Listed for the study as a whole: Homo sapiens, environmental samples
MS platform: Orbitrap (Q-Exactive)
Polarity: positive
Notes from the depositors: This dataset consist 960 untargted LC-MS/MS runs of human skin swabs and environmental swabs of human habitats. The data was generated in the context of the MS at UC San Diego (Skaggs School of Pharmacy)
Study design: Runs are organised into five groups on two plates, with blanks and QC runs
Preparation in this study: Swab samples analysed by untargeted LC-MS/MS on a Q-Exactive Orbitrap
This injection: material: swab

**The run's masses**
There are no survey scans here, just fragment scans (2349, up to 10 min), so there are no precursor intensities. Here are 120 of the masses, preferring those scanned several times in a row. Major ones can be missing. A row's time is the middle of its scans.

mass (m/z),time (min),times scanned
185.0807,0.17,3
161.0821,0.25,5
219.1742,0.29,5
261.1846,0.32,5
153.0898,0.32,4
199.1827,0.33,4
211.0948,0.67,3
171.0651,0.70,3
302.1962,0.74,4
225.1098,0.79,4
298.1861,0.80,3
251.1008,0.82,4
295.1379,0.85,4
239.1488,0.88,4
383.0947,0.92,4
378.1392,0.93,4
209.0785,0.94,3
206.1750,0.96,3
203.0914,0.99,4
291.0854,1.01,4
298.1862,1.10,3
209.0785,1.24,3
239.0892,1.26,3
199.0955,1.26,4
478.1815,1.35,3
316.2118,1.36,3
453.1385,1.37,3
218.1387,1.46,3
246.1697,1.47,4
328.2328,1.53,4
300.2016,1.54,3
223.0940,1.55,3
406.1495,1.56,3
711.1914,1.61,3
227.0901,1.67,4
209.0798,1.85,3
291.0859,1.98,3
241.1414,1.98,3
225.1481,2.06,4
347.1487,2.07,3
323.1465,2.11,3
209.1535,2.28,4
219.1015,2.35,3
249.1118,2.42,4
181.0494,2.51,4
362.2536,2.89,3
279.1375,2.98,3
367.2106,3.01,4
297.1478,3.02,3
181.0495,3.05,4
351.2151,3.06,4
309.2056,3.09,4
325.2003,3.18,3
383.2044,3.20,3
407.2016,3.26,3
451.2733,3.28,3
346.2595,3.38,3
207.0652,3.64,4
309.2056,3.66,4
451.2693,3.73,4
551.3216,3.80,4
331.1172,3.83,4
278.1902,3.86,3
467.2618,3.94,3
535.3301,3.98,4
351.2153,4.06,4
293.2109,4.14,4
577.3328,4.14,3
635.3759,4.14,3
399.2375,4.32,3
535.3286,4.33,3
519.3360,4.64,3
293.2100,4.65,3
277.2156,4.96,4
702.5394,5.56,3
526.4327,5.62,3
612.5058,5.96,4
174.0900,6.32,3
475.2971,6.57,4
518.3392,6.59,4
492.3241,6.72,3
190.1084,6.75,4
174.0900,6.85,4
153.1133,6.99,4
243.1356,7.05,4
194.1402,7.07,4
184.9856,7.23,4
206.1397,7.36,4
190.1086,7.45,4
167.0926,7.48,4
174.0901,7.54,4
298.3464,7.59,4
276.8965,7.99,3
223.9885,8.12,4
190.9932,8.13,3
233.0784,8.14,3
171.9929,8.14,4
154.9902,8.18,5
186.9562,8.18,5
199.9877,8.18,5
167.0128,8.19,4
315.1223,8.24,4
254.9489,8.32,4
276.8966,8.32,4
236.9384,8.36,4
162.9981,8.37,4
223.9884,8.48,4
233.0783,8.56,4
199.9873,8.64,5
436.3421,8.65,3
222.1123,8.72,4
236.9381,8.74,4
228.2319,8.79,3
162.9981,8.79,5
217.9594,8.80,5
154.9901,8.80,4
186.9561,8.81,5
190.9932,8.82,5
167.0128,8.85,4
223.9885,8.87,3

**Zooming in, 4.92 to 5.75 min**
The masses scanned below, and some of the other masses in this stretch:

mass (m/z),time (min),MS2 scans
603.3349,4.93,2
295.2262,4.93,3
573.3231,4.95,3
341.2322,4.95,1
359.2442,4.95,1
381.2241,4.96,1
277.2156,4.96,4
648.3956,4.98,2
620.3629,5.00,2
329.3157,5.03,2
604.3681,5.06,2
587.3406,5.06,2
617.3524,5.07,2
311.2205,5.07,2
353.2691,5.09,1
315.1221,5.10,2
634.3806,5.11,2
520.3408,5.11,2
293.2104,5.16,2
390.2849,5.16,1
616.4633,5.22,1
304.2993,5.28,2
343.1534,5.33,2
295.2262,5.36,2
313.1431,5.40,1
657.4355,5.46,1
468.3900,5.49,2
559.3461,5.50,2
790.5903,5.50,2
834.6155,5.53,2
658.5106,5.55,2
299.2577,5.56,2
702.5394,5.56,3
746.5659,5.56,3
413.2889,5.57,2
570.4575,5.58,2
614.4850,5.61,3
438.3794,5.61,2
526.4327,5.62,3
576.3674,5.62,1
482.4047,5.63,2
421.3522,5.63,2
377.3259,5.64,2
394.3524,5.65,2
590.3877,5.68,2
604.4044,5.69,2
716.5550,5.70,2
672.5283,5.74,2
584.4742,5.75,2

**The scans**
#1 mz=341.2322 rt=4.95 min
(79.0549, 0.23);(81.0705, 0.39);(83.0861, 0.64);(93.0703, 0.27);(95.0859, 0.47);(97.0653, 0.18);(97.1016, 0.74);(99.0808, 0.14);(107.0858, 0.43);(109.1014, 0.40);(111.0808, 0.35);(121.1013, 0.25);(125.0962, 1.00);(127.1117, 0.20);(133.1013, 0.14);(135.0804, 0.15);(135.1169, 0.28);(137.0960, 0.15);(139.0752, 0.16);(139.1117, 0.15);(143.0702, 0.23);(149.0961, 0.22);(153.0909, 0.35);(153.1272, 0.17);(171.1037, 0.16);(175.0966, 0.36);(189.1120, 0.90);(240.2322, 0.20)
Composition C19H33O5+; not identified further. Another ion of the same compound would help confirm this. (p = 0.96).
Annotated peaks:
189.1120 C9H17O4+ loss of C10H16O
175.0966 C8H15O4+ loss of C11H18O
153.1272 C10H17O+ loss of C9H16O4
153.0909 C9H13O2+ loss of C10H20O3
149.0961 C10H13O+ loss of C9H20O4
143.0702 C7H11O3+ loss of C12H22O2
139.1117 C9H15O+
139.0752 C8H11O2+
137.0960 C9H13O+
135.1169 C10H15+
135.0804 C9H11O+
133.1013 C10H13+
127.1117 C8H15O+
121.1013 C9H13+
111.0808 C7H11O+
109.1014 C8H13+
107.0858 C8H11+
99.0808 C6H11O+
97.1016 C7H13+
97.0653 C6H9O+
95.0859 C7H11+
93.0703 C7H9+
83.0861 C6H11+
81.0705 C6H9+
79.0549 C6H7+

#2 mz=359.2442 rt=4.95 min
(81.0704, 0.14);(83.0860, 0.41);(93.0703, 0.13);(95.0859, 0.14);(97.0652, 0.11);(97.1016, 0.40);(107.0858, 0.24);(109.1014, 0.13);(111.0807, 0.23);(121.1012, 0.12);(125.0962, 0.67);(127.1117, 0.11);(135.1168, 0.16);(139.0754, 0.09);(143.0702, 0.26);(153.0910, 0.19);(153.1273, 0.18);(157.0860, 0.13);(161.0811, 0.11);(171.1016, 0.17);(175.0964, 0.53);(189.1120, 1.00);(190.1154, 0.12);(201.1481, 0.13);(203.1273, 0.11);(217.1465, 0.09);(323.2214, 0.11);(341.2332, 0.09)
Likely formula C19H34O6 ([M+H]+, ion C19H35O6+). (p = 0.96).
Annotated peaks:
341.2332 C19H33O5+ loss of H2O
323.2214 C19H31O4+ loss of 2 H2O
203.1273 C10H19O4+ loss of C9H16O2
201.1481 C11H21O3+ loss of C8H14O3
189.1120 C9H17O4+ loss of C10H18O2
175.0964 C8H15O4+ loss of C11H20O2
171.1016 C9H15O3+ loss of C10H20O3
161.0811 C7H13O4+ loss of C12H22O2
157.0860 C8H13O3+
153.1273 C10H17O+
153.0910 C9H13O2+
143.0702 C7H11O3+
139.0754 C8H11O2+
135.1168 C10H15+
127.1117 C8H15O+
121.1012 C9H13+
111.0807 C7H11O+
109.1014 C8H13+
107.0858 C8H11+
97.1016 C7H13+
97.0652 C6H9O+
95.0859 C7H11+
93.0703 C7H9+
83.0860 C6H11+
81.0704 C6H9+

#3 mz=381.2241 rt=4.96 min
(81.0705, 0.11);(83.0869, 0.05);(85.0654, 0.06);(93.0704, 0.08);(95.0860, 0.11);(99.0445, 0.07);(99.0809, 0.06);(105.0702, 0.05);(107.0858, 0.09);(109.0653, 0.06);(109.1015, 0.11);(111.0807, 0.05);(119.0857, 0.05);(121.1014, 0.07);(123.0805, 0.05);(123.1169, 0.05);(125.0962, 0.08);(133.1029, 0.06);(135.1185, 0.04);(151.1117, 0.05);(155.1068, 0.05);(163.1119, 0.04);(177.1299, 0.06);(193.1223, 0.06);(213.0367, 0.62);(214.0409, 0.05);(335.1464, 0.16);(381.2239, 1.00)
Likely formula C19H34O6 ([M+Na]+, ion C19H34NaO6+). Another ion of the same compound would help confirm this. (p = 0.91).
Annotated peaks:
381.2239 C19H34NaO6+ precursor
213.0367 C7H10NaO6+ loss of C12H24
193.1223 C12H17O2+
163.1119 C11H15O+
155.1068 C9H15O2+
151.1117 C10H15O+
123.1169 C9H15+
121.1014 C9H13+
119.0857 C9H11+
111.0807 C7H11O+
109.1015 C8H13+
109.0653 C7H9O+
107.0858 C8H11+
105.0702 C8H9+
99.0809 C6H11O+
99.0445 C5H7O2+
95.0860 C7H11+
93.0704 C7H9+
85.0654 C5H9O+
81.0705 C6H9+

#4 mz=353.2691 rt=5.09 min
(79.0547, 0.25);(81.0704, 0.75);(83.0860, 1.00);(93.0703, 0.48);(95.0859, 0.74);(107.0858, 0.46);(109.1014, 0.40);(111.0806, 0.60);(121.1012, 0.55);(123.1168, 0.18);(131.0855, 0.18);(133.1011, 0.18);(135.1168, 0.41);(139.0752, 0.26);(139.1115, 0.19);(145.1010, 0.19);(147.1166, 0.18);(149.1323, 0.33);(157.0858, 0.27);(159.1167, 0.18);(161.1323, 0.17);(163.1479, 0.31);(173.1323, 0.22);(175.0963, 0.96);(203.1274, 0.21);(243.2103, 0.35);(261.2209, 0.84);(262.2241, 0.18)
Likely formula C21H36O4 ([M+H]+, ion C21H37O4+). (p = 0.93). Class: Fatty Acyls.
Annotated peaks:
261.2209 C18H29O+ loss of C3H8O3
243.2103 C18H27+
203.1274 C10H19O4+ loss of C11H18
175.0963 C8H15O4+ loss of C13H22
173.1323 C13H17+
163.1479 C12H19+ loss of C9H18O4
161.1323 C12H17+ loss of C9H20O4
159.1167 C12H15+
157.0858 C8H13O3+ loss of C13H24O
149.1323 C11H17+
147.1166 C11H15+
145.1010 C11H13+
139.1115 C9H15O+
139.0752 C8H11O2+
135.1168 C10H15+
133.1011 C10H13+
131.0855 C10H11+
123.1168 C9H15+
121.1012 C9H13+
111.0806 C7H11O+
109.1014 C8H13+
107.0858 C8H11+
95.0859 C7H11+
93.0703 C7H9+
83.0860 C6H11+
81.0704 C6H9+
79.0547 C6H7+

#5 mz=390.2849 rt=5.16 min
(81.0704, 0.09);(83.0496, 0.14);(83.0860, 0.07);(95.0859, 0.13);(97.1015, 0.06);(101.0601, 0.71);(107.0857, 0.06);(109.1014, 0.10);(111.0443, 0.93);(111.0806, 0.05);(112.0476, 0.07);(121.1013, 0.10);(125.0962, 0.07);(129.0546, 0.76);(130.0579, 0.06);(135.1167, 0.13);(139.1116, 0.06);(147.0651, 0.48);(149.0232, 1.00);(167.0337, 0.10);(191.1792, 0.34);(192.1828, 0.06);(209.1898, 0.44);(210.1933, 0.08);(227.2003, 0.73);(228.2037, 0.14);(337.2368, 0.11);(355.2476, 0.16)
Likely formula C20H36O6 ([M+NH4]+, ion C20H40NO6+). (p = 0.99). Class: Fatty Acyls.
Annotated peaks:
355.2476 C20H35O5+ loss of H2O + NH3
337.2368 C20H33O4+ loss of 2 H2O + NH3
227.2003 C14H27O2+ loss of C6H13NO4
209.1898 C14H25O+ loss of C6H15NO5
191.1792 C14H23+
167.0337 C8H7O4+
149.0232 C8H5O3+
147.0651 C6H11O4+
139.1116 C9H15O+
135.1167 C10H15+
129.0546 C6H9O3+
121.1013 C9H13+
111.0806 C7H11O+
111.0443 C6H7O2+
109.1014 C8H13+
107.0857 C8H11+
101.0601 C5H9O2+
97.1015 C7H13+
95.0859 C7H11+
83.0860 C6H11+
83.0496 C5H7O+
81.0704 C6H9+

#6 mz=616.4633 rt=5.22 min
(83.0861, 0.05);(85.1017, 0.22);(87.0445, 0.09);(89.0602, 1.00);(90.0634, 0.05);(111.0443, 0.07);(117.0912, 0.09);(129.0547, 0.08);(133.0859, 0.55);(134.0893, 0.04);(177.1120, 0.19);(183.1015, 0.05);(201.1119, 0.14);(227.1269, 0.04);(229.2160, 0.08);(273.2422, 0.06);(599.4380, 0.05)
Likely formula C30H62O11 ([M+NH4]+, ion C30H66NO11+). (p = 0.88).
Chance of each structure for C30H62O11 [M+NH4]+:
CCCCCCCCCCOCCOCCOCCOCCOCCOCCOCCOCCOCCOCCO, p=0.38
something else, p=0.62
Annotated peaks:
599.4380 C30H63O11+ loss of NH3
273.2422 C16H33O3+
229.2160 C14H29O2+
227.1269 C12H19O4+
201.1119 C10H17O4+
183.1015 C10H15O3+
177.1120 C8H17O4+
133.0859 C6H13O3+
129.0547 C6H9O3+
117.0912 C6H13O2+
111.0443 C6H7O2+
89.0602 C4H9O2+
87.0445 C4H7O2+
85.1017 C6H13+
83.0861 C6H11+

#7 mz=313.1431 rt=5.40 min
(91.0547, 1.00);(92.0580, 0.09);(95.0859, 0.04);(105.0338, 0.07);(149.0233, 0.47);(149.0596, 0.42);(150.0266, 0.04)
[M+H]+ of C19H20O4: Benzyl butyl phthalate, CCCCOC(=O)c1ccccc1C(=O)OCc1ccccc1, or an isomer much like it. (p = 0.91). Class: Benzene and substituted derivatives.
Annotated peaks:
149.0596 C9H9O2+ loss of C10H12O2
149.0233 C8H5O3+ loss of C11H16O
105.0338 C7H5O+
95.0859 C7H11+
91.0547 C7H7+

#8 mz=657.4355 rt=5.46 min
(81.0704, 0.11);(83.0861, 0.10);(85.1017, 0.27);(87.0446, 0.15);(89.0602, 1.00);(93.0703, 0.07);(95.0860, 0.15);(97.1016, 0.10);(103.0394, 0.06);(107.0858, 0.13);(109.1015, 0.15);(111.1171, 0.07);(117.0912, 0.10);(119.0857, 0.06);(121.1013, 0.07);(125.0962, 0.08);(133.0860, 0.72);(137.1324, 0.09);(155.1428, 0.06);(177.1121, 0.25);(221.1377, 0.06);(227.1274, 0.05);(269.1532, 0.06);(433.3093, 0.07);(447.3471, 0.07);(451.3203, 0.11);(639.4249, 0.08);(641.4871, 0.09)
C39H61O8+ fits the precursor's mass; [M+H]+ of C39H60O8. Structure not assigned.
Annotated peaks:
639.4249 C39H59O7+ loss of H2O
451.3203 C30H43O3+
447.3471 C28H47O4+
433.3093 C30H41O2+
269.1532 C18H21O2+
227.1274 C12H19O4+
155.1428 C10H19O+
137.1324 C10H17+
121.1013 C9H13+
119.0857 C9H11+
117.0912 C6H13O2+
111.1171 C8H15+
109.1015 C8H13+
107.0858 C8H11+
103.0394 C4H7O3+
97.1016 C7H13+
95.0860 C7H11+
93.0703 C7H9+
87.0446 C4H7O2+
85.1017 C6H13+
83.0861 C6H11+
81.0704 C6H9+

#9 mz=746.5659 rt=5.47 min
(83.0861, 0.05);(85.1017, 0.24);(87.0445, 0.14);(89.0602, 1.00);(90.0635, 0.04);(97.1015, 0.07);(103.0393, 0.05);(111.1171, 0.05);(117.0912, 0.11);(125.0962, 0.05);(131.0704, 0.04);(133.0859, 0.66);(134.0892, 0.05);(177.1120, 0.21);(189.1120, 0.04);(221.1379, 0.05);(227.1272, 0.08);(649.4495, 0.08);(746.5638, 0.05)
[M+NH4]+ of C37H76O13; a weak lead is CCCCCCCCCCCCCOCCOCCOCCOCCOCCOCCOCCOCCOCCOCCOCCOCCO or something close to it. (p = 0.50).
Chance of each structure for C37H76O13 [M+NH4]+:
CCCCCCCCCCCCCOCCOCCOCCOCCOCCOCCOCCOCCOCCOCCOCCOCCO, p=0.37
CC(C)CCCCCCCCCCOCCOCCOCCOCCOCCOCCOCCOCCOCCOCCOCCOCCO, p=0.04
something else, p=0.59
Annotated peaks:
746.5638 C37H80NO13+ precursor
227.1272 C12H19O4+
221.1379 C10H21O5+
189.1120 C9H17O4+
177.1120 C8H17O4+
133.0859 C6H13O3+
131.0704 C6H11O3+
117.0912 C6H13O2+
111.1171 C8H15+
103.0393 C4H7O3+
97.1015 C7H13+
89.0602 C4H9O2+
87.0445 C4H7O2+
85.1017 C6H13+
83.0861 C6H11+

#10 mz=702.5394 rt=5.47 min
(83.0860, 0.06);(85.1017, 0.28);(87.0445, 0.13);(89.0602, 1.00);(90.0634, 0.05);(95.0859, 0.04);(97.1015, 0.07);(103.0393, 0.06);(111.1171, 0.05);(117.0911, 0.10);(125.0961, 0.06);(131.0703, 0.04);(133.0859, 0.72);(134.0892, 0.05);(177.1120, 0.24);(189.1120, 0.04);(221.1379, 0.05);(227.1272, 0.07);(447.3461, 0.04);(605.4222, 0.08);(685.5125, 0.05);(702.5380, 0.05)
Likely formula C35H72O12 ([M+NH4]+, ion C35H76NO12+). (p = 0.79).
Chance of each structure for C35H72O12 [M+NH4]+:
CCCCCCCCCCCCCOCCOCCOCCOCCOCCOCCOCCOCCOCCOCCOCCO, p=0.47
CC(C)CCCCCCCCCCOCCOCCOCCOCCOCCOCCOCCOCCOCCOCCOCCO, p=0.04
something else, p=0.49
Annotated peaks:
702.5380 C35H76NO12+ precursor
685.5125 C35H73O12+ loss of NH3
227.1272 C12H19O4+
221.1379 C10H21O5+
189.1120 C9H17O4+
177.1120 C8H17O4+
133.0859 C6H13O3+
131.0703 C6H11O3+
117.0911 C6H13O2+
111.1171 C8H15+
103.0393 C4H7O3+
97.1015 C7H13+
95.0859 C7H11+
89.0602 C4H9O2+
87.0445 C4H7O2+
85.1017 C6H13+
83.0860 C6H11+

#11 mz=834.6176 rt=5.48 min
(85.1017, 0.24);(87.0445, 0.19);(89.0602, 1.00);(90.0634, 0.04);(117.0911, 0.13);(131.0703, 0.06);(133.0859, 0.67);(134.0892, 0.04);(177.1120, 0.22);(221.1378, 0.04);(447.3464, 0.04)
[M+NH4]+ of C41H84O15; a weak lead is CCCCCCCCCCCCCOCCOCCOCCOCCOCCOCCOCCOCCOCCOCCOCCOCCOCCOCCO or something close to it. (p = 0.51). Class: Organooxygen compounds.
Chance of each structure for C41H84O15 [M+NH4]+:
CCCCCCCCCCCCCOCCOCCOCCOCCOCCOCCOCCOCCOCCOCCOCCOCCOCCOCCO, p=0.37
CC(C)CCCCCCCCCCOCCOCCOCCOCCOCCOCCOCCOCCOCCOCCOCCOCCOCCOCCO, p=0.05
something else, p=0.58
Annotated peaks:
447.3464 C28H47O4+
221.1378 C10H21O5+
177.1120 C8H17O4+
133.0859 C6H13O3+
131.0703 C6H11O3+
117.0911 C6H13O2+
89.0602 C4H9O2+
87.0445 C4H7O2+
85.1017 C6H13+

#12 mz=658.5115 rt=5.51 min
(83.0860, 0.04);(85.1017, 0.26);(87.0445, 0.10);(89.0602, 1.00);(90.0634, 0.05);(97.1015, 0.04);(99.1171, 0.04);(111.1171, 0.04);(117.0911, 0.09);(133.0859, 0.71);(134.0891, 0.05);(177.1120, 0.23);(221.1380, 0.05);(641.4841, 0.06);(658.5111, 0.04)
[M+NH4]+ of C33H68O11; a weak lead is C13-Alcohol-10-ethoxylate, CCCCCCCCCCCCCOCCOCCOCCOCCOCCOCCOCCOCCOCCOCCO or something close to it. (p = 0.52).
Chance of each structure for C33H68O11 [M+NH4]+:
C13-Alcohol-10-ethoxylate, CCCCCCCCCCCCCOCCOCCOCCOCCOCCOCCOCCOCCOCCOCCO, p=0.41
CC(C)CCCCCCCCCCOCCOCCOCCOCCOCCOCCOCCOCCOCCOCCO, p=0.05
something else, p=0.54
Annotated peaks:
658.5111 C33H72NO11+ precursor
641.4841 C33H69O11+ loss of NH3
221.1380 C10H21O5+
177.1120 C8H17O4+
133.0859 C6H13O3+
117.0911 C6H13O2+
111.1171 C8H15+
99.1171 C7H15+
97.1015 C7H13+
89.0602 C4H9O2+
87.0445 C4H7O2+
85.1017 C6H13+
83.0860 C6H11+

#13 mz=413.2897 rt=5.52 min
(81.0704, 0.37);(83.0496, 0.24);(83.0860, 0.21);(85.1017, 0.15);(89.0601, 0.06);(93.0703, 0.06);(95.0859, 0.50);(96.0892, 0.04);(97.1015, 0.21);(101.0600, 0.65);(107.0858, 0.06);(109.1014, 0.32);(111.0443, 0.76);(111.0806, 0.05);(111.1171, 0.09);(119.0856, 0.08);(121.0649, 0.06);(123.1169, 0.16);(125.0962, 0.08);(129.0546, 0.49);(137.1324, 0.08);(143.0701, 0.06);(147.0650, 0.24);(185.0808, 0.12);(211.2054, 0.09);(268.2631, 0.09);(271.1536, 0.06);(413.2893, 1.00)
Best ion formula, uncertain: C23H41O6+.
Annotated peaks:
413.2893 C23H41O6+ precursor
271.1536 C14H23O5+ loss of C9H18O
211.2054 C14H27O+
185.0808 C9H13O4+
147.0650 C6H11O4+
143.0701 C7H11O3+
137.1324 C10H17+
129.0546 C6H9O3+
123.1169 C9H15+
121.0649 C8H9O+
119.0856 C9H11+
111.1171 C8H15+
111.0806 C7H11O+
111.0443 C6H7O2+
109.1014 C8H13+
107.0858 C8H11+
101.0600 C5H9O2+
97.1015 C7H13+
95.0859 C7H11+
93.0703 C7H9+
85.1017 C6H13+
83.0860 C6H11+
83.0496 C5H7O+
81.0704 C6H9+

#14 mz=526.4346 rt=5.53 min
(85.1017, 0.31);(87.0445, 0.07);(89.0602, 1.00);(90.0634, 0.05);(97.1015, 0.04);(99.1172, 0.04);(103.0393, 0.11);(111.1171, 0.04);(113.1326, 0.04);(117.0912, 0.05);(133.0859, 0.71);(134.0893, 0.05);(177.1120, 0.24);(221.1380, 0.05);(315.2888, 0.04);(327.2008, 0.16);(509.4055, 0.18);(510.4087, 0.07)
Low-mass fragments fit 133.0859 C6H13O3+, 117.0912 C6H13O2+, 103.0393 C4H7O3+, 89.0602 C4H9O2+, 87.0445 C4H7O2+, 85.1017 C6H13+.

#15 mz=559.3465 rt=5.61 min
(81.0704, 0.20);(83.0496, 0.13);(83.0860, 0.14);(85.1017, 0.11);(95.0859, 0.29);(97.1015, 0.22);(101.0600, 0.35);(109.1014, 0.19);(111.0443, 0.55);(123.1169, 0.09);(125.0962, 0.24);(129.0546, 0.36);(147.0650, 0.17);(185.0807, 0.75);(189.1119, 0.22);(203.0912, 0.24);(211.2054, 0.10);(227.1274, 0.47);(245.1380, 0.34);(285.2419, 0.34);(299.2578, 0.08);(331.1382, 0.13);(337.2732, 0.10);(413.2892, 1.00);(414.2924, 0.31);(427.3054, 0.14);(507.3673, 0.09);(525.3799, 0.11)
Best ion formula, uncertain: C29H51O10+.
Annotated peaks:
427.3054 C24H43O6+ loss of C5H8O4
413.2892 C23H41O6+ loss of C6H10O4
337.2732 C21H37O3+
331.1382 C15H23O8+
299.2578 C18H35O3+
285.2419 C17H33O3+
245.1380 C12H21O5+
227.1274 C12H19O4+
211.2054 C14H27O+
203.0912 C9H15O5+
189.1119 C9H17O4+
185.0807 C9H13O4+
147.0650 C6H11O4+
129.0546 C6H9O3+
123.1169 C9H15+
111.0443 C6H7O2+
109.1014 C8H13+
101.0600 C5H9O2+
97.1015 C7H13+
95.0859 C7H11+
85.1017 C6H13+
83.0860 C6H11+
83.0496 C5H7O+
81.0704 C6H9+

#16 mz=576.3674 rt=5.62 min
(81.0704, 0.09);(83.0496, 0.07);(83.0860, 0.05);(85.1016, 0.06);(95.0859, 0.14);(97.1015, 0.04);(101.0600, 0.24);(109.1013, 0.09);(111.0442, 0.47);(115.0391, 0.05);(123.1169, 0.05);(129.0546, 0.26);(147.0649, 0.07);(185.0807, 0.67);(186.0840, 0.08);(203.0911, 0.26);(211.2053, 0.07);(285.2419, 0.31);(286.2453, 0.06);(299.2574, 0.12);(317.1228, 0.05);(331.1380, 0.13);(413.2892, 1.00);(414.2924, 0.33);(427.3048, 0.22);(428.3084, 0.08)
Low-mass fragments fit 129.0546 C6H9O3+, 111.0442 C6H7O2+, 109.1013 C8H13+, 101.0600 C5H9O2+, 95.0859 C7H11+, 85.1016 C6H13+, 83.0860 C6H11+, 83.0496 C5H7O+, 81.0704 C6H9+.

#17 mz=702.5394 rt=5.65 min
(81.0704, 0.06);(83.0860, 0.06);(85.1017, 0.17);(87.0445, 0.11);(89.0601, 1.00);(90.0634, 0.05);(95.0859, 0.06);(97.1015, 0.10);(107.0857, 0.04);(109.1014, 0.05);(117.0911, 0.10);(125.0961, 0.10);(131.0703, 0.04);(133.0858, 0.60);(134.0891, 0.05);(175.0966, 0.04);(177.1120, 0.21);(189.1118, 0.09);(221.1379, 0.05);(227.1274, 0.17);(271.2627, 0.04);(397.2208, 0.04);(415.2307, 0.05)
Likely formula C35H72O12 ([M+NH4]+, ion C35H76NO12+). (p = 0.78).
Chance of each structure for C35H72O12 [M+NH4]+:
CCCCCCCCCCCCCOCCOCCOCCOCCOCCOCCOCCOCCOCCOCCOCCO, p=0.47
CC(C)CCCCCCCCCCOCCOCCOCCOCCOCCOCCOCCOCCOCCOCCOCCO, p=0.04
something else, p=0.49
Annotated peaks:
271.2627 C17H35O2+
227.1274 C12H19O4+
221.1379 C10H21O5+
189.1118 C9H17O4+
177.1120 C8H17O4+
175.0966 C8H15O4+
133.0858 C6H13O3+
131.0703 C6H11O3+
117.0911 C6H13O2+
109.1014 C8H13+
107.0857 C8H11+
97.1015 C7H13+
95.0859 C7H11+
89.0601 C4H9O2+
87.0445 C4H7O2+
85.1017 C6H13+
83.0860 C6H11+
81.0704 C6H9+

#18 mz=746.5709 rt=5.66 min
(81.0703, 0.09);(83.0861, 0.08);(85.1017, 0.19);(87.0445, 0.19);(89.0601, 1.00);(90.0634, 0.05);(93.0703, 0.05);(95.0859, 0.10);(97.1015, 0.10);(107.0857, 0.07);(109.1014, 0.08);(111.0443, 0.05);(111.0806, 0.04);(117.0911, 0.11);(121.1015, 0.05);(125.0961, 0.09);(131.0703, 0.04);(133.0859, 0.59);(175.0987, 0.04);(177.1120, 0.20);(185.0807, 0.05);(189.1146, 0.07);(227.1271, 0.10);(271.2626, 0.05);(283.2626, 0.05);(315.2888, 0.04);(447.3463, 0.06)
Low-mass fragments fit 133.0859 C6H13O3+, 117.0911 C6H13O2+, 109.1014 C8H13+, 107.0857 C8H11+, 97.1015 C7H13+, 95.0859 C7H11+, 93.0703 C7H9+, 89.0601 C4H9O2+, 87.0445 C4H7O2+, 85.1017 C6H13+, 83.0861 C6H11+, 81.0703 C6H9+.

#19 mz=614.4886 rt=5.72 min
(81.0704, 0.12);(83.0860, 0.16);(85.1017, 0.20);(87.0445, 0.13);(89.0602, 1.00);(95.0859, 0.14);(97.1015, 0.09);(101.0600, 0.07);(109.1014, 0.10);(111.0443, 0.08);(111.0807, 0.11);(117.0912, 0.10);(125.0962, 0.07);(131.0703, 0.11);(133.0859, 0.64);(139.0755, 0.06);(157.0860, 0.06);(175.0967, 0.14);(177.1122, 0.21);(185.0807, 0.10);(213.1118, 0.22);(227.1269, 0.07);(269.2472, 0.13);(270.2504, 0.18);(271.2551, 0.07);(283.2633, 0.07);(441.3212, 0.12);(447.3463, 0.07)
Low-mass fragments fit 157.0860 C8H13O3+, 133.0859 C6H13O3+, 131.0703 C6H11O3+, 117.0912 C6H13O2+, 111.0807 C7H11O+, 111.0443 C6H7O2+, 109.1014 C8H13+, 101.0600 C5H9O2+, 97.1015 C7H13+, 95.0859 C7H11+, 89.0602 C4H9O2+, 87.0445 C4H7O2+, 85.1017 C6H13+, 83.0860 C6H11+, 81.0704 C6H9+.

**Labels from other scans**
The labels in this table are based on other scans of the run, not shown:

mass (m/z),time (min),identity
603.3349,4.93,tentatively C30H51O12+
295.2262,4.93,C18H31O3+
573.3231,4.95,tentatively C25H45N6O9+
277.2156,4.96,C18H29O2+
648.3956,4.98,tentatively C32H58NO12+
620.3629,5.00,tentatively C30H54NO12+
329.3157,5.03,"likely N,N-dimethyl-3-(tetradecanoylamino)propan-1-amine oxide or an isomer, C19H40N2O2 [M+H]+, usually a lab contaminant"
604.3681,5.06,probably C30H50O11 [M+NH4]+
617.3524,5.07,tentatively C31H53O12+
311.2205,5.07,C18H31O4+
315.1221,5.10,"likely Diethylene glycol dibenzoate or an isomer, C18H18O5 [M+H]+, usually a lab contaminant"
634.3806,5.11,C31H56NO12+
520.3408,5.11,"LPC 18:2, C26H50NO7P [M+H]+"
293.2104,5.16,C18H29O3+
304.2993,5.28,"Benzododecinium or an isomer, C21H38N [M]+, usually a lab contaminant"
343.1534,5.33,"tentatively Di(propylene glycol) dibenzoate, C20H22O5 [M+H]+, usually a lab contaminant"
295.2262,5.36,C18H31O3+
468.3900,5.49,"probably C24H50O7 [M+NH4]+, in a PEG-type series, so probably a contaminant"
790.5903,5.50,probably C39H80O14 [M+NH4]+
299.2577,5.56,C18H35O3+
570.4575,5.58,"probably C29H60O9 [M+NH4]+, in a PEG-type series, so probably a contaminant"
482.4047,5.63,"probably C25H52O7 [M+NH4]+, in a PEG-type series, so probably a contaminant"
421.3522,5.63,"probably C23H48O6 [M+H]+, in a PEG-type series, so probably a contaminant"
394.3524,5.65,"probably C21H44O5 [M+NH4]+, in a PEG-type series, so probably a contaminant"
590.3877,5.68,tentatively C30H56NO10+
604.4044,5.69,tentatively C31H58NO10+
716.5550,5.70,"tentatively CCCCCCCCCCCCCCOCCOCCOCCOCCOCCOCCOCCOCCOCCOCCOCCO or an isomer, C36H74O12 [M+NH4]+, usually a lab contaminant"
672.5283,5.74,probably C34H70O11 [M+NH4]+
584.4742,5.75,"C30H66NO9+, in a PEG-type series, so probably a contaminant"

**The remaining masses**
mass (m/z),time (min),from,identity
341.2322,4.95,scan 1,probably C19H33O5+
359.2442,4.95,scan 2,probably C19H34O6 [M+H]+
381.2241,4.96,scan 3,probably C19H34O6 [M+Na]+
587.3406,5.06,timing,probably [M+H]+ of the molecule that gives 604.3681 (C30H50O11)
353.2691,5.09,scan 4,probably C21H36O4 [M+H]+
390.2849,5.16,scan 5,probably C20H36O6 [M+NH4]+
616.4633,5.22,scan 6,"probably C30H62O11 [M+NH4]+, in a PEG-type series, so probably a contaminant"
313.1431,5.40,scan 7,"Benzyl butyl phthalate or an isomer, C19H20O4 [M+H]+, usually a lab contaminant"
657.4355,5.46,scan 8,probably C39H60O8 [M+H]+
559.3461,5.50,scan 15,tentatively C29H51O10+
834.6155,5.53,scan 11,"tentatively CCCCCCCCCCCCCOCCOCCOCCOCCOCCOCCOCCOCCOCCOCCOCCOCCOCCOCCO or an isomer, C41H84O15 [M+NH4]+, usually a lab contaminant"
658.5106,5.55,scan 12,"tentatively C13-Alcohol-10-ethoxylate or an isomer, C33H68O11 [M+NH4]+, usually a lab contaminant"
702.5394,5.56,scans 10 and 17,probably C35H72O12 [M+NH4]+
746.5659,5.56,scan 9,"tentatively CCCCCCCCCCCCCOCCOCCOCCOCCOCCOCCOCCOCCOCCOCCOCCOCCO or an isomer, C37H76O13 [M+NH4]+, usually a lab contaminant"
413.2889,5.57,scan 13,tentatively C23H41O6+
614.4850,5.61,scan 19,unknown
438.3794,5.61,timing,"probably [M+NH4]+ of the molecule that gives 421.3522 (C23H48O6), in a PEG-type series, so probably a contaminant"
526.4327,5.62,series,"probably an ethoxylated polymer, in a series 44.026 Da apart in neutral mass"
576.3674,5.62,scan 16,unknown
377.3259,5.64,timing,"probably [M+H]+ of the molecule that gives 394.3524 (C21H44O5), in a PEG-type series, so probably a contaminant"

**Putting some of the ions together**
- At 5.06 min, 2 masses probably come from one molecule, C30H50O11: 604.3681 [M+NH4]+ and 587.3406 [M+H]+.
- At 5.63 min, 2 masses probably come from one molecule, C23H48O6, in a PEG-type series, so probably a contaminant: 421.3522 [M+H]+ and 438.3794 [M+NH4]+.
- At 5.65 min, 2 masses probably come from one molecule, C21H44O5, in a PEG-type series, so probably a contaminant: 394.3524 [M+NH4]+ and 377.3259 [M+H]+.